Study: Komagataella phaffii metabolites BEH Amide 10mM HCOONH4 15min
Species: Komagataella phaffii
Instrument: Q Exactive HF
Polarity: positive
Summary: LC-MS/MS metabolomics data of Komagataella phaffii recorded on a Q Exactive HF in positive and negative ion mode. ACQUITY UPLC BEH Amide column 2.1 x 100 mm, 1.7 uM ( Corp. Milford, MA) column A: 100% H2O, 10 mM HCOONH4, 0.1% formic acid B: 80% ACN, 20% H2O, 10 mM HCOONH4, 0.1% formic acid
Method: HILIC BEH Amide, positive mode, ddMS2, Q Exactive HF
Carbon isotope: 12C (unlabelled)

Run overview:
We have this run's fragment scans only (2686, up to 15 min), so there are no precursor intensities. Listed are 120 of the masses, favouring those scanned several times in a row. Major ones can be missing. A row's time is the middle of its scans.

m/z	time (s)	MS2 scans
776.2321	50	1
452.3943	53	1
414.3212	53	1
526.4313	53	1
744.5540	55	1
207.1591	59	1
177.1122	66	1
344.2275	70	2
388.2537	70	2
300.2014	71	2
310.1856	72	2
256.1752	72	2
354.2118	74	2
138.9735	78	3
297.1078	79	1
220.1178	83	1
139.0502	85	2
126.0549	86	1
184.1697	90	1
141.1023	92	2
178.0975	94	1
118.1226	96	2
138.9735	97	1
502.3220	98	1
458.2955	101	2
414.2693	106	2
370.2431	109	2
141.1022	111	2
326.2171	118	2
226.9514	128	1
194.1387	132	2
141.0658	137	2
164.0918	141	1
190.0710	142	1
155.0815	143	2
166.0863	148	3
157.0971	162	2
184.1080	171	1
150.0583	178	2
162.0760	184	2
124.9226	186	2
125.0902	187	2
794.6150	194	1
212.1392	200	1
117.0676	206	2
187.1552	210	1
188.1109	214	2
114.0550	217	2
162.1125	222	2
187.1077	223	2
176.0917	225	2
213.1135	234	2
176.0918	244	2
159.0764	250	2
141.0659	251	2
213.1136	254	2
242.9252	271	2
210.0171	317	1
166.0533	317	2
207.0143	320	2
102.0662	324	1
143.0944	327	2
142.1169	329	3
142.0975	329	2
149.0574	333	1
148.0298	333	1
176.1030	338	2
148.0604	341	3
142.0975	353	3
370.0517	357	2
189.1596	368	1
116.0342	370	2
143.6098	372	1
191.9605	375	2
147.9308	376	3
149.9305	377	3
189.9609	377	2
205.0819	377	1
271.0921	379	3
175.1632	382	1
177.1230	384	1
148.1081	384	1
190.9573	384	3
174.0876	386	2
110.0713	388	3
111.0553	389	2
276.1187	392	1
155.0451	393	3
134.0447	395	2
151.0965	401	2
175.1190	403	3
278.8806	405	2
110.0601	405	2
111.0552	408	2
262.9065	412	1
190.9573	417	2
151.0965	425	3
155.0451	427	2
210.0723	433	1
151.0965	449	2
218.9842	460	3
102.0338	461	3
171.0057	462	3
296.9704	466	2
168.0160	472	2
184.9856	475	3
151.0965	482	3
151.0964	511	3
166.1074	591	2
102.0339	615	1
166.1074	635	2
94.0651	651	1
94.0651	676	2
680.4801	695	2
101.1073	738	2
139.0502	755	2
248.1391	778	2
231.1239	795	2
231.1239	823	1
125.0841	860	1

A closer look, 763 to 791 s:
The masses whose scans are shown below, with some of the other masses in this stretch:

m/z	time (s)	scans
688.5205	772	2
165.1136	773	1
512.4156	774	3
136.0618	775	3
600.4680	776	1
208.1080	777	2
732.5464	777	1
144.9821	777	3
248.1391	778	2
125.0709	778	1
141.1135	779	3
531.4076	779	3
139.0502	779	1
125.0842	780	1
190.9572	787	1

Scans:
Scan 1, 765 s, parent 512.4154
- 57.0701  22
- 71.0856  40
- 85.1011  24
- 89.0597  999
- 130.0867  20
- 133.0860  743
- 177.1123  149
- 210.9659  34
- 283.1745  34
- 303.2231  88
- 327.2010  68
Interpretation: Likely formula C26H54O8 ([M+NH4]+, ion C26H58NO8+). Likely class: Organooxygen compounds.
Candidates for C26H54O8 [M+NH4]+, with the chance of each: 16% Dodecylheptaglycol, CCCCCCCCCCCCOCCOCCOCCOCCOCCOCCOCCO | 4% CCCCCCCCCCC(C)OCCOCCOCCOCCOCCOCCOCCO (in silico) | 80% not listed

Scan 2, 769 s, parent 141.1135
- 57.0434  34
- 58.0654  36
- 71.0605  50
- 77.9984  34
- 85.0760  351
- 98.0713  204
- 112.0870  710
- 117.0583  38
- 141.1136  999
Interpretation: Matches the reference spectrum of Methenamine. Formula C6H12N4, ion [M+H]+, structure C1N2CN3CN1CN(C2)C3. Compound class: Triazinanes.

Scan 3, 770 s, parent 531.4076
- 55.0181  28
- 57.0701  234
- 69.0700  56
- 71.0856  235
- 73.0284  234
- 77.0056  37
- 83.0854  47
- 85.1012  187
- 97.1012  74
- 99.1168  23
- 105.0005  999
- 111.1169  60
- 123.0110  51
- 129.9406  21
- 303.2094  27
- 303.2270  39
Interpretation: [M+H]+ of C30H58O5S; probably CCCCCCCCCCCCOC(=O)CCSCCC(=O)OCCCCCCC(O)CCCCC or a near isomer. Likely class: Carboxylic acids and derivatives.

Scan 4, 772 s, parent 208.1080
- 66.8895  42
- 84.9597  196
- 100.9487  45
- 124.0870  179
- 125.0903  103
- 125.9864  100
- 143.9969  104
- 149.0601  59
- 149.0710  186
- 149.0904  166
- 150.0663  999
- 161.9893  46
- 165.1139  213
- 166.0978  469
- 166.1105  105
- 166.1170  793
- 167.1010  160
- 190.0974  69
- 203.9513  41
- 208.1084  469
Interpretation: Losses from the precursor: C2H2O to 166.0978. Likely formula C10H13N3O2 ([M+H]+, ion C10H14N3O2+).
Candidates for C10H13N3O2 [M+H]+, with the chance of each: 15% N-(3,4-diaminophenyl)-3-oxobutanamide, CC(=O)CC(=O)Nc1ccc(N)c(N)c1 | 5% N-(3-acetamido-5-aminophenyl)acetamide, CC(=O)Nc1cc(N)cc(NC(C)=O)c1 | 80% not listed

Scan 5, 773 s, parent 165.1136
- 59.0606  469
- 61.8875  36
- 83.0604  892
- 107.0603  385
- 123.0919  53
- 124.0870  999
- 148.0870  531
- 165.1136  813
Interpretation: Ion formula C8H13N4+; adduct and structure open.

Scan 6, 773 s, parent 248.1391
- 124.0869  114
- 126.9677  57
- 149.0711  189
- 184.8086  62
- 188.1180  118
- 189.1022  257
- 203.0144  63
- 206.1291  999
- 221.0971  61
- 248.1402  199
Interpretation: Likely formula C13H17N3O2 ([M+H]+, ion C13H18N3O2+).

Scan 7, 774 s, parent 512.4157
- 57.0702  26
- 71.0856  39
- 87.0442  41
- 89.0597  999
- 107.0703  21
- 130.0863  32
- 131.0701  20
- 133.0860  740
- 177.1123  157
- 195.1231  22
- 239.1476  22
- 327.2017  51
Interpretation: Likely formula C26H54O8 ([M+NH4]+, ion C26H58NO8+). Likely class: Organooxygen compounds.
Candidates for C26H54O8 [M+NH4]+, with the chance of each: 17% Dodecylheptaglycol, CCCCCCCCCCCCOCCOCCOCCOCCOCCOCCOCCO | 4% CCCCCCCCCCC(C)OCCOCCOCCOCCOCCOCCOCCO (in silico) | 79% not listed

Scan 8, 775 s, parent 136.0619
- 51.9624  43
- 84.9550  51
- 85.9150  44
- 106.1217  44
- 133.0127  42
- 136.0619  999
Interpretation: Tentative composition C5H6N5+.

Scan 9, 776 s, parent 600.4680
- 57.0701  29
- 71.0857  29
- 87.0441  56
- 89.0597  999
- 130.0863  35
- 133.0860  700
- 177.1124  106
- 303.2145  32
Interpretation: [M+NH4]+ of C30H62O10: Polidocanol, CCCCCCCCCCCCOCCOCCOCCOCCOCCOCCOCCOCCOCCO, or an isomer much like it. Likely class: Organooxygen compounds.
Candidates for C30H62O10 [M+NH4]+, with the chance of each: 44% Polidocanol, CCCCCCCCCCCCOCCOCCOCCOCCOCCOCCOCCOCCOCCO | 56% not listed

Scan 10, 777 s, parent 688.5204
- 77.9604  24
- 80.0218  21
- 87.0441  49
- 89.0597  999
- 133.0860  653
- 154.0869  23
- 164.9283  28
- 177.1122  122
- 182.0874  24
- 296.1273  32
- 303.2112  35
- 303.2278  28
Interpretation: Likely formula C34H70O12 ([M+NH4]+, ion C34H74NO12+). Likely class: Organooxygen compounds.
Candidates for C34H70O12 [M+NH4]+, with the chance of each: 19% CCCCCCCCCCCCOCCOCCOCCOCCOCCOCCOCCOCCOCCOCCOCCO | 4% CCCCCCCCCCC(C)OCCOCCOCCOCCOCCOCCOCCOCCOCCOCCOCCO (in silico) | 77% not listed

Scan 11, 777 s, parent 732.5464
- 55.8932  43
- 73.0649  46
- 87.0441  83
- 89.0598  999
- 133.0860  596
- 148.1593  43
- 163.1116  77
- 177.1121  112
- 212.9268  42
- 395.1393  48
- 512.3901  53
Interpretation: Tentatively CCCCCCCCCCCCOCCOCCOCCOCCOCCOCCOCCOCCOCCOCCOCCOCCO or a related isomer (C36H74O13, [M+NH4]+). Likely class: Organooxygen compounds.
Candidates for C36H74O13 [M+NH4]+, with the chance of each: 37% CCCCCCCCCCCCOCCOCCOCCOCCOCCOCCOCCOCCOCCOCCOCCOCCO | 3% CCCCCCCCCCCCC(O)COCCOCCOCCOCCOCCOCCOCCOCCOCCOCCOCCO | 60% not listed

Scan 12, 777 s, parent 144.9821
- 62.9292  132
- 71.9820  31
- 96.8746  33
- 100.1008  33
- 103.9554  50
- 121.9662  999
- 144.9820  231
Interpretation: Reads as inorganic or metal-containing ion.

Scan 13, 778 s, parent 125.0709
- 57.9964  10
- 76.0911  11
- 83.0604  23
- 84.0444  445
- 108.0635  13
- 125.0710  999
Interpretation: Ion formula C6H9N2O+; adduct and structure open.

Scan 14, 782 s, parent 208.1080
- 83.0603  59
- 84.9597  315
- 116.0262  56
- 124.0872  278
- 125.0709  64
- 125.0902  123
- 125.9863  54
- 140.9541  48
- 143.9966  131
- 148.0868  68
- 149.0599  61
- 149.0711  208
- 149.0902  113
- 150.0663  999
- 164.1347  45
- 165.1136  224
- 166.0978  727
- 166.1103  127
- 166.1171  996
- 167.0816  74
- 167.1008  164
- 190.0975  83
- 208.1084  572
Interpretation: Losses from the precursor: C2H2O to 166.0978. Likely formula C10H13N3O2 ([M+H]+, ion C10H14N3O2+).
Candidates for C10H13N3O2 [M+H]+, with the chance of each: 15% N-(3,4-diaminophenyl)-3-oxobutanamide, CC(=O)CC(=O)Nc1ccc(N)c(N)c1 | 5% N-(3-acetamido-5-aminophenyl)acetamide, CC(=O)Nc1cc(N)cc(NC(C)=O)c1 | 80% not listed

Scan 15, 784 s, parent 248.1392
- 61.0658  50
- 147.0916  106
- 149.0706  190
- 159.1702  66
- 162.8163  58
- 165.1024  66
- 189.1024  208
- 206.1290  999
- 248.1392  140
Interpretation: Likely formula C13H17N3O2 ([M+H]+, ion C13H18N3O2+).

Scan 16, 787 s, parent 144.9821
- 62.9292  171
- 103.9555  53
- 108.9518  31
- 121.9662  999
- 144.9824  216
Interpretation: Reads as inorganic or metal-containing ion.

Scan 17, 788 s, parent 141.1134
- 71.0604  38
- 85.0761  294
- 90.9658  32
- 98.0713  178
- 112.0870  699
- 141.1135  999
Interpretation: [M+H]+ of C6H12N4, probably Methenamine, C1N2CN3CN1CN(C2)C3. Likely class: Diazinanes.
Candidates for C6H12N4 [M+H]+, with the chance of each: 90% Methenamine, C1N2CN3CN1CN(C2)C3 | 10% not listed

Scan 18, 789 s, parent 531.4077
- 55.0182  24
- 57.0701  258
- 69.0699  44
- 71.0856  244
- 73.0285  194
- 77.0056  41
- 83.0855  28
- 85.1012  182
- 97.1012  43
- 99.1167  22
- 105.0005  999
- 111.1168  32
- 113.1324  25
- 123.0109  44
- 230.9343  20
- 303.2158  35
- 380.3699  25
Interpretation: [M+H]+ of C30H58O5S; probably CCCCCCCCCCCCOC(=O)CCSCCC(=O)OCCCCCCC(O)CCCCC or a near isomer. Likely class: Carboxylic acids and derivatives.

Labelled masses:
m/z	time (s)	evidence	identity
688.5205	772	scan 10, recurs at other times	probably C34H70O12 [M+NH4]+ (perhaps background, or a peak's tail)
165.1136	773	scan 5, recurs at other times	C8H13N4+ (perhaps background, or a peak's tail)
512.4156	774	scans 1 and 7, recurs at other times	probably C26H54O8 [M+NH4]+ (perhaps background, or a peak's tail)
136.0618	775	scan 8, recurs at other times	tentatively C5H6N5+ (perhaps background, or a peak's tail)
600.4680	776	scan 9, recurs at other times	Polidocanol or an isomer, C30H62O10 [M+NH4]+, usually a lab contaminant (perhaps background, or a peak's tail)
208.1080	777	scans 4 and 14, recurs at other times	probably C10H13N3O2 [M+H]+ (perhaps background, or a peak's tail)
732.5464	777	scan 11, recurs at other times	tentatively CCCCCCCCCCCCOCCOCCOCCOCCOCCOCCOCCOCCOCCOCCOCCOCCO or an isomer, C36H74O13 [M+NH4]+, usually a lab contaminant (perhaps background, or a peak's tail)
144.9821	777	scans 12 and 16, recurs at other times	probably an inorganic or metal-containing ion (perhaps background, or a peak's tail)
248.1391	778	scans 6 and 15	probably C13H17N3O2 [M+H]+
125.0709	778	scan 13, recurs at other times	C6H9N2O+ (perhaps background, or a peak's tail)
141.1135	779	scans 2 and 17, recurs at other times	putatively Methenamine, C6H12N4 [M+H]+, usually a lab contaminant (perhaps background, or a peak's tail)
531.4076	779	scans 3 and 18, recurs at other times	likely CCCCCCCCCCCCOC(=O)CCSCCC(=O)OCCCCCCC(O)CCCCC or an isomer, C30H58O5S [M+H]+, usually a lab contaminant (perhaps background, or a peak's tail)
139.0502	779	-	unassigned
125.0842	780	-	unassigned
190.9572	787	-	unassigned